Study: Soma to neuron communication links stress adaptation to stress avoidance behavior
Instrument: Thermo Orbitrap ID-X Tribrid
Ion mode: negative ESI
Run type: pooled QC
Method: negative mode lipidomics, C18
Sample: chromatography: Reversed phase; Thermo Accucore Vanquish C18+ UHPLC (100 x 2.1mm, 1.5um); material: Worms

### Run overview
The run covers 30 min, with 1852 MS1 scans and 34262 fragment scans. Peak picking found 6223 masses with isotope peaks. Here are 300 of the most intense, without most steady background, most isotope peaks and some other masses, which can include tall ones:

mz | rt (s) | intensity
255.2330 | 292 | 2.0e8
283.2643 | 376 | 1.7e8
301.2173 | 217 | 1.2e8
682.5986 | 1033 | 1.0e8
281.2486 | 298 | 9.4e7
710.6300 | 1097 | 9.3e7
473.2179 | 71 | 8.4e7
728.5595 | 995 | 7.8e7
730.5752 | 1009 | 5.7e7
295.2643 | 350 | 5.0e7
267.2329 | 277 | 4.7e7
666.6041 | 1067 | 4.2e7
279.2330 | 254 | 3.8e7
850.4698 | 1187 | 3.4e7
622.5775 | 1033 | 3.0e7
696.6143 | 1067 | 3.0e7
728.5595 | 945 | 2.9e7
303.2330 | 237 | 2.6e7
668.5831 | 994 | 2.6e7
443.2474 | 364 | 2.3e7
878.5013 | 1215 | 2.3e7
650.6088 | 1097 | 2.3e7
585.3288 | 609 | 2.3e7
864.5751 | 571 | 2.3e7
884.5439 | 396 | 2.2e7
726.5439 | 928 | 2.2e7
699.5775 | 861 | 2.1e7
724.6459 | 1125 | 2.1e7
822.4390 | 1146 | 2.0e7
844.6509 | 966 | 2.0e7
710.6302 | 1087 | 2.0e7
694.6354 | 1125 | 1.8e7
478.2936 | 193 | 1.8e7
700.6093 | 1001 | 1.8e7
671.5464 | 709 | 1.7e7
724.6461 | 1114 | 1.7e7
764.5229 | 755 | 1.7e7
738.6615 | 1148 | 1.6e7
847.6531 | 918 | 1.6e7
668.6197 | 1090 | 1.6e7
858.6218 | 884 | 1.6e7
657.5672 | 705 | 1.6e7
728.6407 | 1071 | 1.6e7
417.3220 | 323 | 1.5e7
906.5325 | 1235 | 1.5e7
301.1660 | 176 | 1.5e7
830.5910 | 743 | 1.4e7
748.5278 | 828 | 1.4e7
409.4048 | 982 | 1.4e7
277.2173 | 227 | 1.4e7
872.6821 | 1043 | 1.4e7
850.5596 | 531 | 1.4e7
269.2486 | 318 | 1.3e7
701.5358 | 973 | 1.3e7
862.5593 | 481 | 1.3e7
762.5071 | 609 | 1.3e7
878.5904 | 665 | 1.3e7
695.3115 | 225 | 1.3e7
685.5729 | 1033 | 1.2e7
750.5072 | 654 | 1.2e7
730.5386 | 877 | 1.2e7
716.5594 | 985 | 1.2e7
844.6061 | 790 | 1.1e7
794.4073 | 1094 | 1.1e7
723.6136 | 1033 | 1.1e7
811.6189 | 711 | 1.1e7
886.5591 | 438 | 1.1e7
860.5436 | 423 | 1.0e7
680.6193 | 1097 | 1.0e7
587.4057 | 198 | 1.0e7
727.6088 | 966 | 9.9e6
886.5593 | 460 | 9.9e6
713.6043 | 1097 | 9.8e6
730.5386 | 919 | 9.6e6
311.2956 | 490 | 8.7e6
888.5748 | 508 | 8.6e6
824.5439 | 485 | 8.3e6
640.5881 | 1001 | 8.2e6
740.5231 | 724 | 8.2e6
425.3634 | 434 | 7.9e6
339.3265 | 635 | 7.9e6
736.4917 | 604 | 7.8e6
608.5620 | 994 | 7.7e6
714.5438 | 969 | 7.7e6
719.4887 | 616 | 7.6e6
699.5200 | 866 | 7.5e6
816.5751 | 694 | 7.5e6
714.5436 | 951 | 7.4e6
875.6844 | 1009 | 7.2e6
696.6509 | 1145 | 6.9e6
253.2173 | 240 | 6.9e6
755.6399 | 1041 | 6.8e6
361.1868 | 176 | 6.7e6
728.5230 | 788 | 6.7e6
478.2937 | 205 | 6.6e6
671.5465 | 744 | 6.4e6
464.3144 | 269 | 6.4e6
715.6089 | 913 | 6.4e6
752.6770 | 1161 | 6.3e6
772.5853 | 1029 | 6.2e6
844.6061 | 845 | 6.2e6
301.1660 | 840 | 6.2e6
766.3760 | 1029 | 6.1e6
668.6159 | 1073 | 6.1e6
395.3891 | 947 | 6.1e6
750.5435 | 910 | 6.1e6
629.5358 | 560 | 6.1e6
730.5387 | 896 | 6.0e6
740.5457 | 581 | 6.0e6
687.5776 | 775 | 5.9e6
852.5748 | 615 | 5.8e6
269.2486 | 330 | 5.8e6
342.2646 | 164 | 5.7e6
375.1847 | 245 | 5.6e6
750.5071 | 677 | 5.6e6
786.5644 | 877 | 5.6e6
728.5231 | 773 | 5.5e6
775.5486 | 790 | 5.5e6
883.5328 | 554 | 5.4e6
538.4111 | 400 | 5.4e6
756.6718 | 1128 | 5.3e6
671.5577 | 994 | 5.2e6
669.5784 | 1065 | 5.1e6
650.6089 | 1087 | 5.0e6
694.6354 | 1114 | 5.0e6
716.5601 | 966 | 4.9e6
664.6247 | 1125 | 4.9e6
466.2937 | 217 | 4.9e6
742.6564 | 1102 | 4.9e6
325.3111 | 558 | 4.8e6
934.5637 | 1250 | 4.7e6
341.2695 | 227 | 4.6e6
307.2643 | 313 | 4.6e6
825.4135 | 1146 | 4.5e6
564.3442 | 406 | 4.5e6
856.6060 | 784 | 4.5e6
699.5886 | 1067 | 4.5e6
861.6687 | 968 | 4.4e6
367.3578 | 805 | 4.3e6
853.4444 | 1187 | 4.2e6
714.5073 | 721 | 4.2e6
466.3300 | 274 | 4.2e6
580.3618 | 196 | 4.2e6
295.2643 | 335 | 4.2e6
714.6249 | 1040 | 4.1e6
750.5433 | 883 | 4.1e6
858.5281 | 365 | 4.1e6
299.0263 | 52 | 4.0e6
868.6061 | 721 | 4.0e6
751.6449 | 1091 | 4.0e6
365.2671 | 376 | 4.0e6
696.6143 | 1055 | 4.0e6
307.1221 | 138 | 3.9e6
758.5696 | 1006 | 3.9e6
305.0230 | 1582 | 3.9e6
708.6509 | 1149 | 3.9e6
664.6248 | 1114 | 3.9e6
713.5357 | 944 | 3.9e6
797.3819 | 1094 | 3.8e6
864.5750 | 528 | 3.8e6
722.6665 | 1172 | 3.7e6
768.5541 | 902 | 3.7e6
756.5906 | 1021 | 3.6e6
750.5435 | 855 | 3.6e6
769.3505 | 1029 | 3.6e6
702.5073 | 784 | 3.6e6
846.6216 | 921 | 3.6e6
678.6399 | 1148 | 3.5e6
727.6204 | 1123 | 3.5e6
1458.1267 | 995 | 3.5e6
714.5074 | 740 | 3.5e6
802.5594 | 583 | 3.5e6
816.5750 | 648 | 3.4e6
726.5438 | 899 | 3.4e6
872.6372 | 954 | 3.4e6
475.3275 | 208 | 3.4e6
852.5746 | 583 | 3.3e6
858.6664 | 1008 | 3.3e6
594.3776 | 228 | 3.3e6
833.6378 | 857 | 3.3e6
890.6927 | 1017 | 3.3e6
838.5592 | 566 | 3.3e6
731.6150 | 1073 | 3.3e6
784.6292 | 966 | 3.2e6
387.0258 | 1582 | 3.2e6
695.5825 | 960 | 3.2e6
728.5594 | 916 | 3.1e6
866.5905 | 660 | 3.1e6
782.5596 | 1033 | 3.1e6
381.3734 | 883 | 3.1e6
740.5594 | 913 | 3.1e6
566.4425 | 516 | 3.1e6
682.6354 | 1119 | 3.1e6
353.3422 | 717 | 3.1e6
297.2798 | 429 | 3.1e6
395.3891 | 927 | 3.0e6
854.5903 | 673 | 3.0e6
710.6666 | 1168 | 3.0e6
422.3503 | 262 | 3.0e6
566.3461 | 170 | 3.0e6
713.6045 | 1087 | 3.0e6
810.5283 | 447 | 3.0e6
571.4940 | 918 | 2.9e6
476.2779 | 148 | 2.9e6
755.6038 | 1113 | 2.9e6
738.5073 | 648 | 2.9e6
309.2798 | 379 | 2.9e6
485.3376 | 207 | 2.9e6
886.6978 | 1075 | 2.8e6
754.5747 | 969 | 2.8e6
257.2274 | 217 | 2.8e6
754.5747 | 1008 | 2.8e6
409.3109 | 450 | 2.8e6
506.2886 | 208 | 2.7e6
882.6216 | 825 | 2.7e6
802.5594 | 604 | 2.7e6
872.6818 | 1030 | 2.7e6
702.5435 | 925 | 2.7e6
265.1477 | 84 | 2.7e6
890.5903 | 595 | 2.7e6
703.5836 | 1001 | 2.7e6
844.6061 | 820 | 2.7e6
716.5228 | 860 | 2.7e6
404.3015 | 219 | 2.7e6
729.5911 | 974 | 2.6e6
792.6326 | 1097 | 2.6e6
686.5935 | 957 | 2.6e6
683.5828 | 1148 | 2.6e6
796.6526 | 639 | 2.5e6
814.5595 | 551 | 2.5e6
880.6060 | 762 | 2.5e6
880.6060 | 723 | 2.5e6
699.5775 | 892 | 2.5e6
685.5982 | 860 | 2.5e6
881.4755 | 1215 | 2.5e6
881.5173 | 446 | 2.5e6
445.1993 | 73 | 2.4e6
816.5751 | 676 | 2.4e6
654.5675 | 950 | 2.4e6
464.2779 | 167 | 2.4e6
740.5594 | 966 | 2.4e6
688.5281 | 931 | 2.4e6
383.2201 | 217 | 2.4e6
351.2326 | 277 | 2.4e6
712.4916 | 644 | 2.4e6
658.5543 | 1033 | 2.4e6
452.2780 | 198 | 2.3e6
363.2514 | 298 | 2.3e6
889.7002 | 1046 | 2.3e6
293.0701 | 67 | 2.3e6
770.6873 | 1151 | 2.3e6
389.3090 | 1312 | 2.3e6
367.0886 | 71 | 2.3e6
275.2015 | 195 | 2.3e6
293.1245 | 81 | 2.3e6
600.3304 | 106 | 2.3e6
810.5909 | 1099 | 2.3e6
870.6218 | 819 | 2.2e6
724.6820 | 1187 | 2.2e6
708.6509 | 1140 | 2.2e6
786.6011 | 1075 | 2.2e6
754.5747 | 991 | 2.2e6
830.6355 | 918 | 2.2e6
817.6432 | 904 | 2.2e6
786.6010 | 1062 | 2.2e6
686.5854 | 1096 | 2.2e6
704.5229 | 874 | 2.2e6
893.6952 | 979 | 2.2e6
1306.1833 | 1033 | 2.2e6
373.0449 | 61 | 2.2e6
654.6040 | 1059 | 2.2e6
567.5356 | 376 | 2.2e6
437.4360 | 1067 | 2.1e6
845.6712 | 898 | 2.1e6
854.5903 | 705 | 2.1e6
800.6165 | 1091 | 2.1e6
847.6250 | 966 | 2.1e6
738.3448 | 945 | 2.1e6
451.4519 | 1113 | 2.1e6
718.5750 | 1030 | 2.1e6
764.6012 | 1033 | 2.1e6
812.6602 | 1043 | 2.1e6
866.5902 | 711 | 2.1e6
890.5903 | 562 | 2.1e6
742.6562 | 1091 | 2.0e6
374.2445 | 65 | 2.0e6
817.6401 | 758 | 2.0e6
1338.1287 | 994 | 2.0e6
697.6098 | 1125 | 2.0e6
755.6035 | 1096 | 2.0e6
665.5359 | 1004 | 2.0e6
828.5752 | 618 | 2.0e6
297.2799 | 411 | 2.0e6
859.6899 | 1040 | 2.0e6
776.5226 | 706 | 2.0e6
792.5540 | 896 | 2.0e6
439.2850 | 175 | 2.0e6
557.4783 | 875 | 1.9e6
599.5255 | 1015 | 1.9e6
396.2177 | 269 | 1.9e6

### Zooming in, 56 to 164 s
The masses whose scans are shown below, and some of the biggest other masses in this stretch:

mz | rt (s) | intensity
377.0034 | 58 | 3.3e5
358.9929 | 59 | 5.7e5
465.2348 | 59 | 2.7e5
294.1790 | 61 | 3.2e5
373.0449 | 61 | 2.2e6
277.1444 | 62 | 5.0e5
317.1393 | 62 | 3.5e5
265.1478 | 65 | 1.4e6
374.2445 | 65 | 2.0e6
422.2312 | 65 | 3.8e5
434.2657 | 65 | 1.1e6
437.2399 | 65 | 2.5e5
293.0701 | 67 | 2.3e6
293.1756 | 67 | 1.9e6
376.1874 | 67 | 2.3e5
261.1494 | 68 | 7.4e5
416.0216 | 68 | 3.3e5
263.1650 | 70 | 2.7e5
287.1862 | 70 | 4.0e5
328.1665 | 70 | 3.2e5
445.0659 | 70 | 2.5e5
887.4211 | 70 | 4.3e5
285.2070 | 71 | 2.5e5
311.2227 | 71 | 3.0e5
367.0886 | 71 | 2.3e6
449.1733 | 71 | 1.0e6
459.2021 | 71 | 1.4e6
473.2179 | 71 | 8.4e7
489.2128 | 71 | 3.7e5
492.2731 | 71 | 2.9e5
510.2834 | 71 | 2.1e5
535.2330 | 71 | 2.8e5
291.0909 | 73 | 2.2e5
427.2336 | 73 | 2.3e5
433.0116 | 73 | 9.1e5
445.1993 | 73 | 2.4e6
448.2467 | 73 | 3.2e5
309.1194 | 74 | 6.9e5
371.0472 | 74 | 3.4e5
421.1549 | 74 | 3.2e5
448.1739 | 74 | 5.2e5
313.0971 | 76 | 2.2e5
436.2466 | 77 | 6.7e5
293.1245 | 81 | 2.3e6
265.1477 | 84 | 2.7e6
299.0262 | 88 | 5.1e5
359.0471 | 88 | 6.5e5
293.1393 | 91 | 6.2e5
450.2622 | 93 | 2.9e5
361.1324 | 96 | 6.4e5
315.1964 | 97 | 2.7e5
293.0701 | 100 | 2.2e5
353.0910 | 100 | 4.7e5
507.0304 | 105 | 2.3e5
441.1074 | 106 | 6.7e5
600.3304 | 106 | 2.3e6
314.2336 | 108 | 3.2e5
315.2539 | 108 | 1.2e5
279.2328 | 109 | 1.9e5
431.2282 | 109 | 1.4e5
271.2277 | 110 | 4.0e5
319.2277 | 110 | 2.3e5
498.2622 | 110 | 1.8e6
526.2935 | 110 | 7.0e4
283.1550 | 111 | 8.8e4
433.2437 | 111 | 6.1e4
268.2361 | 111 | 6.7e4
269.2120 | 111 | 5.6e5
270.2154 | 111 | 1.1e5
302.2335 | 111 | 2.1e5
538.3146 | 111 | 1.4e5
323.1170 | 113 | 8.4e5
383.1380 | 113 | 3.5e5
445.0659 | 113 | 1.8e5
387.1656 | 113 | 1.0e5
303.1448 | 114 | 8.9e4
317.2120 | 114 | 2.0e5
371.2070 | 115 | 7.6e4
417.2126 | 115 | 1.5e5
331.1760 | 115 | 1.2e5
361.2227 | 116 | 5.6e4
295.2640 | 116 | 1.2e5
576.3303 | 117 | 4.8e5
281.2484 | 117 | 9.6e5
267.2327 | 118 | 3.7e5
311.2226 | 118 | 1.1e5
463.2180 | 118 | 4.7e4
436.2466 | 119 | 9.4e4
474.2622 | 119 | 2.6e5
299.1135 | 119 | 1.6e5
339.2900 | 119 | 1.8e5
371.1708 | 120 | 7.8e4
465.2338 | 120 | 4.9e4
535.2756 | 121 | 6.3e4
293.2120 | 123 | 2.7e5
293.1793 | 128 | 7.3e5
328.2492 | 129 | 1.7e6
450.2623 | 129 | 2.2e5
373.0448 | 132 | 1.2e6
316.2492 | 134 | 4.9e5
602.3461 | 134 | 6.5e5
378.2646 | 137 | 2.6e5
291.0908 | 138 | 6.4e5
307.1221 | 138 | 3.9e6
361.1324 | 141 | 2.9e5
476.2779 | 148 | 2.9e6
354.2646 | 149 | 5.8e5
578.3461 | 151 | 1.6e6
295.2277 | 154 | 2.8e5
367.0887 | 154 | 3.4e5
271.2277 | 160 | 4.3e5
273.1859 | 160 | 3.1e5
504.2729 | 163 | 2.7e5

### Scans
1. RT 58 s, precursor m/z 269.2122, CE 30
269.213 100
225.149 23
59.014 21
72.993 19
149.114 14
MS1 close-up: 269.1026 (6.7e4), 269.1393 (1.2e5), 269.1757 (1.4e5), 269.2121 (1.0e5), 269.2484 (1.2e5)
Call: Composition C16H29O3-; not identified further.
Peak assignments: 59.014 C2H3O2-; 72.993 C2HO3-; 225.149 C13H21O3- loss of C3H8; 269.213 C16H29O3- precursor

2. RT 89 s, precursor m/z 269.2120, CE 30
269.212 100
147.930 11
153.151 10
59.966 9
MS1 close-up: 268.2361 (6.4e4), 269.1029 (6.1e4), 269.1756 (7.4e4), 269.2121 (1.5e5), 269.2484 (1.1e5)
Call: Ion formula probably C16H29O3-. A better scan would help confirm this. The spectrum may be mixed.

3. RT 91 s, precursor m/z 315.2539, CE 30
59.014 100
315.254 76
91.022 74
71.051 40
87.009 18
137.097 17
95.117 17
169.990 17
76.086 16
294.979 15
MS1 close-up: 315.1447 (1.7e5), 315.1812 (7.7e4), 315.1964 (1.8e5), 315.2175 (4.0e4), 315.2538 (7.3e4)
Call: Ion formula probably C18H35O4-. The spectrum may be mixed.
Peak assignments: 59.014 C2H3O2-; 71.051 C4H7O-; 87.009 C3H3O3-; 137.097 C9H13O-; 315.254 C18H35O4- precursor

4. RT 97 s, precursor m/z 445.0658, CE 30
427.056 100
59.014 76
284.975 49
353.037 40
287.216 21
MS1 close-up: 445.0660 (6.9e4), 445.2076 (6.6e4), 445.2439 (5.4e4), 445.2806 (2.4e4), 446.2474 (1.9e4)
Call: Likely metal adduct ion. The spectrum may be mixed.

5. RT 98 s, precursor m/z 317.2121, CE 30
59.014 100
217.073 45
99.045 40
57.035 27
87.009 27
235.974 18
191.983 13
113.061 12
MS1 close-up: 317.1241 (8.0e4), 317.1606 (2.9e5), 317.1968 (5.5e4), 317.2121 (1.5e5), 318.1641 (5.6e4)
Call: Ion formula probably C20H29O3-. The spectrum may be mixed.
Peak assignments: 57.035 C3H5O-; 59.014 C2H3O2-; 87.009 C3H3O3-; 99.045 C5H7O2-; 113.061 C6H9O2-

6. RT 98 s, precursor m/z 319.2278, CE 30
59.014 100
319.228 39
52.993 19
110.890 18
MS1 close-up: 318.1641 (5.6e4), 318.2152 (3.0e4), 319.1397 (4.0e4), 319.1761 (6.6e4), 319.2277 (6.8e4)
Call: C20H31O3-; most likely C20H32O3 as [M-H]-. No structure assigned. The spectrum may be mixed.
Peak assignments: 59.014 C2H3O2-; 319.228 C20H31O3- precursor

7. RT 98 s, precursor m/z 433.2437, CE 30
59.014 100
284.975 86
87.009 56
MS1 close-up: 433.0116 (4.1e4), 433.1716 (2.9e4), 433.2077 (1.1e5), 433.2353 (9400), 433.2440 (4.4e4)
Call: Ion formula probably C21H37O9-. Another ion of the same compound would help confirm this. The spectrum may be mixed.
Peak assignments: 59.014 C2H3O2-; 87.009 C3H3O3-

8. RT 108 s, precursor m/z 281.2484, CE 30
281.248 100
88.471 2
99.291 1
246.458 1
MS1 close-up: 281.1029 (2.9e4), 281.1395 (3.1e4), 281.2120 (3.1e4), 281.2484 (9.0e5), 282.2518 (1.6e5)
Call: Ion formula probably C18H33O2-. A better scan would help confirm this.

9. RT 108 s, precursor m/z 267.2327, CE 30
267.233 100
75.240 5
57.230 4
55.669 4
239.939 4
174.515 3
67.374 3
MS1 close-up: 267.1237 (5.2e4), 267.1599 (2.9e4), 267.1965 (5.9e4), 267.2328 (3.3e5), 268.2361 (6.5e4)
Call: Ion formula probably C17H31O2-. A better scan would help confirm this.

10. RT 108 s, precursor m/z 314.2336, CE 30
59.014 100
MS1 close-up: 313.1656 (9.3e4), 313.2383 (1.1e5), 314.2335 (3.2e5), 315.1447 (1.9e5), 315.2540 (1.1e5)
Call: Composition C17H32NO4-; not identified further. A better scan would help confirm this.
Peak assignments: 59.014 C2H3O2-

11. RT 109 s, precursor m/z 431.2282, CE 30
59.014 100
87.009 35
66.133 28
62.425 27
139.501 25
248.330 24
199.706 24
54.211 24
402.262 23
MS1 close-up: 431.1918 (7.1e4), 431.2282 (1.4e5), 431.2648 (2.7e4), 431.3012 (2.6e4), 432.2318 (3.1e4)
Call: Ion formula probably C21H35O9-. Some main peaks are unassigned, so the spectrum may be mixed.

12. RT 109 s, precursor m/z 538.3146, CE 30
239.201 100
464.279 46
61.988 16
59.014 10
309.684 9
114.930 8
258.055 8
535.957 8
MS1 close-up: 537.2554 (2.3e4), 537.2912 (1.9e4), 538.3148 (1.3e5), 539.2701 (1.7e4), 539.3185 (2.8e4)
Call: Composition C25H49NO9P-; not identified further. Class: Glycerophospholipids.
Peak assignments: 59.014 C2H3O2-; 239.201 C15H27O2-; 464.279 C22H43NO7P- loss of C3H6O2

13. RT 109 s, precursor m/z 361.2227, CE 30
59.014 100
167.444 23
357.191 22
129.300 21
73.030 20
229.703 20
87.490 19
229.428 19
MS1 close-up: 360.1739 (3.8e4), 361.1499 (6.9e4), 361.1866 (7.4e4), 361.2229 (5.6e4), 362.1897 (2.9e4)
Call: Composition C18H33O7-; not identified further. Some main peaks are unassigned, so the spectrum may be mixed. The spectrum may be mixed.

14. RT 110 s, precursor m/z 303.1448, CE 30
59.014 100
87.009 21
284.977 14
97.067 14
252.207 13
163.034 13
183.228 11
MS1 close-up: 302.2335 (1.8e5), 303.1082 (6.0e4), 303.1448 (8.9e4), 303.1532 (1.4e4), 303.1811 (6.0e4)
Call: Ion formula probably C14H23O7-. A better scan would help confirm this. The spectrum may be mixed.
Peak assignments: 59.014 C2H3O2-; 87.009 C3H3O3-; 97.067 C6H9O-

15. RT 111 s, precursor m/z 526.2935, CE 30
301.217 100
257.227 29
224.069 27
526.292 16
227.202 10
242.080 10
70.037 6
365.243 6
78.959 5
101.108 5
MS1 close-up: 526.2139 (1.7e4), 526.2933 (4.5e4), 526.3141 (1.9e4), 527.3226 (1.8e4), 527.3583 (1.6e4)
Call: Composition C27H45NO7P-; not identified further. Class: Glycerophospholipids.
Peak assignments: 78.959 O3P-; 224.069 C7H15NO5P-; 227.202 C14H27O2-; 242.080 C7H17NO6P-; 257.227 C19H29-; 301.217 C20H29O2-; 526.292 C27H45NO7P- precursor

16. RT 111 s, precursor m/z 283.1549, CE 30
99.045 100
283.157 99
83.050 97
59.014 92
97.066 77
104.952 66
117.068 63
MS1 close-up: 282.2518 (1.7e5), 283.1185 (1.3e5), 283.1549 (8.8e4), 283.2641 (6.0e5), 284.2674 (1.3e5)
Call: Composition C15H23O5-; not identified further. A better scan would help confirm this. The spectrum may be mixed.
Peak assignments: 59.014 C2H3O2-; 83.050 C5H7O-; 97.066 C6H9O-; 99.045 C5H7O2-; 283.157 C15H23O5- precursor

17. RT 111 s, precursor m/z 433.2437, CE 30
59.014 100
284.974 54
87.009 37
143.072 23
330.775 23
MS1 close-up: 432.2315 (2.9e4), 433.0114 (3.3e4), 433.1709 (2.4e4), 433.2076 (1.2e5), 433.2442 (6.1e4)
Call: Composition C21H37O9-; not identified further. Another ion of the same compound would help confirm this.
Peak assignments: 59.014 C2H3O2-; 87.009 C3H3O3-; 143.072 C7H11O3-

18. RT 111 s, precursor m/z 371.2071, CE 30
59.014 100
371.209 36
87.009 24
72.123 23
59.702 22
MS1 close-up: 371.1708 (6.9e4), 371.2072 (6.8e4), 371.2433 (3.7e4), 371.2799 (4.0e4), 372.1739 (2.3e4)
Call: Ion formula probably C19H31O7-. The spectrum may be mixed.
Peak assignments: 59.014 C2H3O2-; 87.009 C3H3O3-; 371.209 C19H31O7- precursor

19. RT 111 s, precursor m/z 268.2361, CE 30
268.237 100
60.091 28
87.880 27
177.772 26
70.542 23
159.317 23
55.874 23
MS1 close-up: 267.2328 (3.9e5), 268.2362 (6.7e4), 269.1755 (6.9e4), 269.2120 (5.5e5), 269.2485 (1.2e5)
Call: Ion formula probably C17H31O2-. What was isolated is the M+1 isotope of that ion.

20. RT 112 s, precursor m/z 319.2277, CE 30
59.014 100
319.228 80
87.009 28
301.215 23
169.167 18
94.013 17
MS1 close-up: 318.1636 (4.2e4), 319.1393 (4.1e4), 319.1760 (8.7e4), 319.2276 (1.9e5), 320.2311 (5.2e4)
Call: C20H31O3-; most likely C20H32O3 as [M-H]-. No structure assigned.
Peak assignments: 59.014 C2H3O2-; 87.009 C3H3O3-; 319.228 C20H31O3- precursor

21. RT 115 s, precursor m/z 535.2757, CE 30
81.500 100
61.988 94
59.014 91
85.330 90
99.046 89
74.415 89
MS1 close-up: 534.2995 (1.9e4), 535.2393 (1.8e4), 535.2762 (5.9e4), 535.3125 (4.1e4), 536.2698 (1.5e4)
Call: Ion formula probably C25H43O12-. Another ion of the same compound would help confirm this. Some main peaks are unassigned, so the spectrum may be mixed.

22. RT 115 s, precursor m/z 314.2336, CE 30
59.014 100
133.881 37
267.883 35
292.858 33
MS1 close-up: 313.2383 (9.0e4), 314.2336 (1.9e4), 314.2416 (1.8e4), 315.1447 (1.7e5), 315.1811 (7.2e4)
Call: Ion formula probably C17H32NO4-. Some main peaks are unassigned, so the spectrum may be mixed. The spectrum may be mixed.

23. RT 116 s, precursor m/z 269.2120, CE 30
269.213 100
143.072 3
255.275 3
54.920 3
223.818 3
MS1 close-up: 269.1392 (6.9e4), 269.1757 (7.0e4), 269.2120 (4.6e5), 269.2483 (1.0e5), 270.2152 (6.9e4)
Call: Composition C16H29O3-; not identified further. A better scan would help confirm this.

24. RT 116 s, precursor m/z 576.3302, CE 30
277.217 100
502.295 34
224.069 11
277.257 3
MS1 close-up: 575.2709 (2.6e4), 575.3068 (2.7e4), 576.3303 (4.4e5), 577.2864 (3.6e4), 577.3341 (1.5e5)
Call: Ion formula probably C28H51NO9P-. A better scan would help confirm this.
Peak assignments: 224.069 C7H15NO5P-; 277.217 C18H29O2-; 502.295 C25H45NO7P- loss of C3H6O2

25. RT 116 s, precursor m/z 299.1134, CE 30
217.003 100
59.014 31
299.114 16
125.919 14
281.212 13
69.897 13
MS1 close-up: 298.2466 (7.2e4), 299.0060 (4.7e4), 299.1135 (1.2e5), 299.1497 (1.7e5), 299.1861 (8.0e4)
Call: Ion formula probably C14H19O7-. Another ion of the same compound would help confirm this. The spectrum may be mixed.

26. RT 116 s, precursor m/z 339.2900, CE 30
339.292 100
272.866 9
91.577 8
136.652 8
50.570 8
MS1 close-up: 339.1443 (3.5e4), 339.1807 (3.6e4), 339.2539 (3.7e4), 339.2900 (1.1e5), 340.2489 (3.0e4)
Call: Ion formula probably C21H39O3-. A better scan would help confirm this. The spectrum may be mixed.

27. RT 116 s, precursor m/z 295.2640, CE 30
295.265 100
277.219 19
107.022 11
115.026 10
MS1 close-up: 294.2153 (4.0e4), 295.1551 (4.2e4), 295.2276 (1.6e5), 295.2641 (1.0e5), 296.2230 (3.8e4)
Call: Ion formula probably C19H35O2-. The spectrum may be mixed.

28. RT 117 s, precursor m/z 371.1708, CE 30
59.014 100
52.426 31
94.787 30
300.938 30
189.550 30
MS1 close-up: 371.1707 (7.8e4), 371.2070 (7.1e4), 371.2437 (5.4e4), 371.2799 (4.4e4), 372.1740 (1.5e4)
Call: Composition C18H27O8-; not identified further. A better scan would help confirm this. Some main peaks are unassigned, so the spectrum may be mixed. The spectrum may be mixed.

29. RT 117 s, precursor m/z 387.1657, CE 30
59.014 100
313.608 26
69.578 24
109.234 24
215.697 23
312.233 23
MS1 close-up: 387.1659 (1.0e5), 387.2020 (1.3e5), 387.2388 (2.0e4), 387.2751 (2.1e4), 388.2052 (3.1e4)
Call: Composition C18H27O9-; not identified further. A better scan would help confirm this. The spectrum may be mixed.

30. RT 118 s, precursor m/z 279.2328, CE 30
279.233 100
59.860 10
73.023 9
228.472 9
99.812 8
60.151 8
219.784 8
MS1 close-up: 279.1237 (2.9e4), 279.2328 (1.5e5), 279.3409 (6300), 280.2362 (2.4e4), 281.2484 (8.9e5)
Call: Ion formula probably C18H31O2-. Another ion of the same compound would help confirm this.

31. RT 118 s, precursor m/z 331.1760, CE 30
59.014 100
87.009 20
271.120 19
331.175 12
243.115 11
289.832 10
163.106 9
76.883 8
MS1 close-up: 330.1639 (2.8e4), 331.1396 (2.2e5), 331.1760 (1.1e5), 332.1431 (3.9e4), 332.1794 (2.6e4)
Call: Ion formula probably C16H27O7-. A better scan would help confirm this. The spectrum may be mixed.
Peak assignments: 59.014 C2H3O2-; 87.009 C3H3O3-; 331.175 C16H27O7- precursor

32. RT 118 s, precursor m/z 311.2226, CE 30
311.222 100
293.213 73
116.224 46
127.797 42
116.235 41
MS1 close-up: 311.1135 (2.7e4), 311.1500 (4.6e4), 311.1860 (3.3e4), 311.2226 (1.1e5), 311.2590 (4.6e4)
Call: Composition C18H31O4-; not identified further. A better scan would help confirm this. The spectrum may be mixed.

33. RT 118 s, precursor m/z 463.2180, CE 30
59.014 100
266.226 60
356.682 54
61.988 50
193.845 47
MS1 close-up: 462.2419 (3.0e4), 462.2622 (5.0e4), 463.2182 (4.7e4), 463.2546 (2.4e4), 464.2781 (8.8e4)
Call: Ion formula probably C21H35O11-. The spectrum may be mixed.

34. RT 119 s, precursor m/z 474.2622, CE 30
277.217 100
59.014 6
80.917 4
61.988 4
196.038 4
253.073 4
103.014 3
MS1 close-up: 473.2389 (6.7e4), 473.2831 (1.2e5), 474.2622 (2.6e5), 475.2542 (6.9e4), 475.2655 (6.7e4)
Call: LPE 18:3, C23H42NO7P, [M-H]-; lysophosphatidylethanolamine by its class-specific fragments. The chain is known only by its carbons and double bonds.
Peak assignments: 59.014 C2H3O2-; 277.217 C18H29O2-

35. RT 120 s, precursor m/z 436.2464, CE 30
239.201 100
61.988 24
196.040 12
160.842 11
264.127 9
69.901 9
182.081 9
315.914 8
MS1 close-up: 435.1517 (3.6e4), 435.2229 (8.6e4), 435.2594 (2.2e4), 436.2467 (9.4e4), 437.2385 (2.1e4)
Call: Ion formula probably C20H39NO7P-. Class: Glycerophospholipids.
Peak assignments: 239.201 C15H27O2-

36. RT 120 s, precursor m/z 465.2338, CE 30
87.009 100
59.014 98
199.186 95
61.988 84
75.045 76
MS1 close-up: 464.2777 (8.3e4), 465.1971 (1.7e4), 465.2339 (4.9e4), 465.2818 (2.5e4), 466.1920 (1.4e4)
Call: Ion formula probably C21H37O11-. Another ion of the same compound would help confirm this. The spectrum may be mixed.
Peak assignments: 59.014 C2H3O2-; 75.045 C3H7O2-; 87.009 C3H3O3-

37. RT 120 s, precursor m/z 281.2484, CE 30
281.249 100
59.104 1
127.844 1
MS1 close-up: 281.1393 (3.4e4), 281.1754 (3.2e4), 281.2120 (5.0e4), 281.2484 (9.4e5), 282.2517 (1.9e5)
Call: Ion formula probably C18H33O2-. A better scan would help confirm this.

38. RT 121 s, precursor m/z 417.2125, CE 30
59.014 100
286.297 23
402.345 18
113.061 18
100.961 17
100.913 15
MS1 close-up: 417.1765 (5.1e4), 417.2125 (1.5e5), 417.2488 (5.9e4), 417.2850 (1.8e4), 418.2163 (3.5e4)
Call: Composition C20H33O9-; not identified further. A better scan would help confirm this.
Peak assignments: 59.014 C2H3O2-; 113.061 C6H9O2-

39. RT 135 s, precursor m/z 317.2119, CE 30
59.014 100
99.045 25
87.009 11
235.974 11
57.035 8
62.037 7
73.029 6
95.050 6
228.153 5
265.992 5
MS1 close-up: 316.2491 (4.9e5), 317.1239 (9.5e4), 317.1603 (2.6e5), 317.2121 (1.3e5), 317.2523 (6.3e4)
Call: Ion formula probably C20H29O3-. The spectrum may be mixed.
Peak assignments: 57.035 C3H5O-; 59.014 C2H3O2-; 73.029 C3H5O2-; 87.009 C3H3O3-; 95.050 C6H7O-; 99.045 C5H7O2-

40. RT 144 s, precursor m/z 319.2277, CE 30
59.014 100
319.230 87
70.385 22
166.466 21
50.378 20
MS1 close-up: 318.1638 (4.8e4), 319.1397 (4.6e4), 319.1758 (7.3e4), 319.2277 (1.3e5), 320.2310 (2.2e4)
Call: Composition C20H31O3-; not identified further. A better scan would help confirm this. The spectrum may be mixed.
Peak assignments: 59.014 C2H3O2-; 319.230 C20H31O3- precursor

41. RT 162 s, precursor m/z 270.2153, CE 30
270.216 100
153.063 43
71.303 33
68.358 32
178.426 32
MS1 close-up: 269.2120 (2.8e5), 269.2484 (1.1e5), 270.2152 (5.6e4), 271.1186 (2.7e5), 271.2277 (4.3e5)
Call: Ion formula probably C16H29O3-. What was isolated is the M+1 isotope of that ion. The spectrum may be mixed.

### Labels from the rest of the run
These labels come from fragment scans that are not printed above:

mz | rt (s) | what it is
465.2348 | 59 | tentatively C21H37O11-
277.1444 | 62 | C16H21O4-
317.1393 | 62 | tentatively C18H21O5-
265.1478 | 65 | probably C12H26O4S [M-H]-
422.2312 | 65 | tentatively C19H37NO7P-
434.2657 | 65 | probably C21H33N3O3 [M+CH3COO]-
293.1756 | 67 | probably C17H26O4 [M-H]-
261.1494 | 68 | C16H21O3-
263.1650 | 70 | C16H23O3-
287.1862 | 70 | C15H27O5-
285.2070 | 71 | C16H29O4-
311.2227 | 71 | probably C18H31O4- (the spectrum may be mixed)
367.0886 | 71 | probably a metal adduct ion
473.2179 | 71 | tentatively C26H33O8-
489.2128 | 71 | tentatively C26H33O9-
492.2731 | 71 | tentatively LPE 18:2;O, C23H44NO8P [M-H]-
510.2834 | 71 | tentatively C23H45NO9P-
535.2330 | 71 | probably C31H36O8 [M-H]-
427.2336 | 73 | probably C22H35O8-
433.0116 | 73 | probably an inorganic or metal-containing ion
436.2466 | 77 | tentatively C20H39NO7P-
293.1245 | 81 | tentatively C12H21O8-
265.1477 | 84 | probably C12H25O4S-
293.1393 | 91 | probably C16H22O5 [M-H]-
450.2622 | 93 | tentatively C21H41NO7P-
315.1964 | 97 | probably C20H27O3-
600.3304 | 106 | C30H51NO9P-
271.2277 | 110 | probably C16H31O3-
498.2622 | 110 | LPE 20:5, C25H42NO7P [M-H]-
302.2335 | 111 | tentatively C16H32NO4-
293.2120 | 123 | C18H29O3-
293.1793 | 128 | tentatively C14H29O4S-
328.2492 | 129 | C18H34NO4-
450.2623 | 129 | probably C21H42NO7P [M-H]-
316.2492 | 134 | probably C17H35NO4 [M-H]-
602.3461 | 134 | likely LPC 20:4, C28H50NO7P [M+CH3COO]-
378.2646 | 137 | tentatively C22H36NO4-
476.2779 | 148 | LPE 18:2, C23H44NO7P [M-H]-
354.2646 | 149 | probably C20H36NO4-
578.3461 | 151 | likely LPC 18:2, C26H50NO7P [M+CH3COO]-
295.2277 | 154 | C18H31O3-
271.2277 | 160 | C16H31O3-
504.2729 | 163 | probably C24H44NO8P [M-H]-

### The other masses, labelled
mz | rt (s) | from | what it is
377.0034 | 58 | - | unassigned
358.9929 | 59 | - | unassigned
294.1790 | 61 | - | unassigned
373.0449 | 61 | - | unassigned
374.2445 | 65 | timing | probably [M-H]- of the molecule that gives 434.2657 (C21H33N3O3)
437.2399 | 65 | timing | probably [M+NO3]- of the molecule that gives 434.2657 (C21H33N3O3)
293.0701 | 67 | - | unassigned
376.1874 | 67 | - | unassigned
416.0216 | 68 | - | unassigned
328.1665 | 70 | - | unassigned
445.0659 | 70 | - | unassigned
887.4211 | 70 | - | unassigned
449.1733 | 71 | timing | probably [M+Cl]- of the molecule that gives 473.2179 (tentatively C24H30O6)
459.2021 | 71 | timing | probably [M+HCOO]- of the molecule that gives 473.2179 (tentatively C24H30O6)
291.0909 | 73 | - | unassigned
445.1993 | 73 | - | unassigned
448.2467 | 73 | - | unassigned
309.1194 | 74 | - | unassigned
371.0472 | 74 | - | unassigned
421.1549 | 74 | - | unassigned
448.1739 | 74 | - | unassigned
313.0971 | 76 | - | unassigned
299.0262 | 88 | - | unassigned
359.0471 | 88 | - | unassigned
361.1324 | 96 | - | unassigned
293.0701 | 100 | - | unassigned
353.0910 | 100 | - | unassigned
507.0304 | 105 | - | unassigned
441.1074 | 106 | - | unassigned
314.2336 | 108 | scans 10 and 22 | probably C17H32NO4-
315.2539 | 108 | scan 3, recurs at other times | tentatively C18H35O4- (the spectrum may be mixed) (perhaps background, or a peak's tail)
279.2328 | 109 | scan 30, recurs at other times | tentatively C18H31O2- (perhaps background, or a peak's tail)
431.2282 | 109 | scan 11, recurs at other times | tentatively C21H35O9- (the spectrum may be mixed) (perhaps background, or a peak's tail)
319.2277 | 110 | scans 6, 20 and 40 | probably C20H32O3 [M-H]- (the spectrum may be mixed)
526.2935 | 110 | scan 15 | C27H45NO7P-
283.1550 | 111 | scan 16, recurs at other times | probably C15H23O5- (the spectrum may be mixed) (perhaps background, or a peak's tail)
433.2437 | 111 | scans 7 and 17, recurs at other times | tentatively C21H37O9- (the spectrum may be mixed) (perhaps background, or a peak's tail)
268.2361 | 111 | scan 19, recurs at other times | perhaps an isotope peak of C17H31O2- (perhaps background, or a peak's tail)
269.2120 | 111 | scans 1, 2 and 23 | C16H29O3-
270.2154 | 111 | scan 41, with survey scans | probably an isotope peak of 269.2120
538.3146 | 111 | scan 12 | C25H49NO9P-
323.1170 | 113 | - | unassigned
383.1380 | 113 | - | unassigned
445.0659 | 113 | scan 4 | probably a metal adduct ion
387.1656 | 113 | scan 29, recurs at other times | probably C18H27O9- (the spectrum may be mixed) (perhaps background, or a peak's tail)
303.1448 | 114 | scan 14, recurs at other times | tentatively C14H23O7- (the spectrum may be mixed) (perhaps background, or a peak's tail)
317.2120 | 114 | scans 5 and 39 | tentatively C20H29O3- (the spectrum may be mixed)
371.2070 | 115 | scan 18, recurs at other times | tentatively C19H31O7- (the spectrum may be mixed) (perhaps background, or a peak's tail)
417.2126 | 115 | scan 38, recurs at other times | probably C20H33O9- (perhaps background, or a peak's tail)
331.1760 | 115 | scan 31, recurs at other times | tentatively C16H27O7- (the spectrum may be mixed) (perhaps background, or a peak's tail)
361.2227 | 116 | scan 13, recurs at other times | probably C18H33O7- (the spectrum may be mixed) (perhaps background, or a peak's tail)
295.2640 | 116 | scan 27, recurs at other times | tentatively C19H35O2- (the spectrum may be mixed) (perhaps background, or a peak's tail)
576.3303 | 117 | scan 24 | tentatively C28H51NO9P-
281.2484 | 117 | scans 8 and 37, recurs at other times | tentatively C18H33O2- (perhaps background, or a peak's tail)
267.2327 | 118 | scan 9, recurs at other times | tentatively C17H31O2- (perhaps background, or a peak's tail)
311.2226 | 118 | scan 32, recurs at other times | probably C18H31O4- (the spectrum may be mixed) (perhaps background, or a peak's tail)
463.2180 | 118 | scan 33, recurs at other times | tentatively C21H35O11- (the spectrum may be mixed) (perhaps background, or a peak's tail)
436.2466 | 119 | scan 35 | tentatively C20H39NO7P-
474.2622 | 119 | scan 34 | LPE 18:3, C23H42NO7P [M-H]-
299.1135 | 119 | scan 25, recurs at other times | tentatively C14H19O7- (the spectrum may be mixed) (perhaps background, or a peak's tail)
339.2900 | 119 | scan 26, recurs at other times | tentatively C21H39O3- (the spectrum may be mixed) (perhaps background, or a peak's tail)
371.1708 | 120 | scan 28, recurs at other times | probably C18H27O8- (the spectrum may be mixed) (perhaps background, or a peak's tail)
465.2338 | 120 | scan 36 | tentatively C21H37O11- (the spectrum may be mixed)
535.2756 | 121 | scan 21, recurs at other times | tentatively C25H43O12- (the spectrum may be mixed) (perhaps background, or a peak's tail)
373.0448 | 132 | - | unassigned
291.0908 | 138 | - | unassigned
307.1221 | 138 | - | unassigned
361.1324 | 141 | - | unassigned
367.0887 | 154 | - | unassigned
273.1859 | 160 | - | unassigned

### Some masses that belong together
- At 65 s, 3 masses probably come from one molecule, C21H33N3O3: 434.2657 [M+CH3COO]-, 374.2445 [M-H]- and 437.2399 [M+NO3]-.
- At 71 s, 3 masses probably come from one molecule, C24H30O6: 473.2179 [M+CH3COO]-, 459.2021 [M+HCOO]- and 449.1733 [M+Cl]-.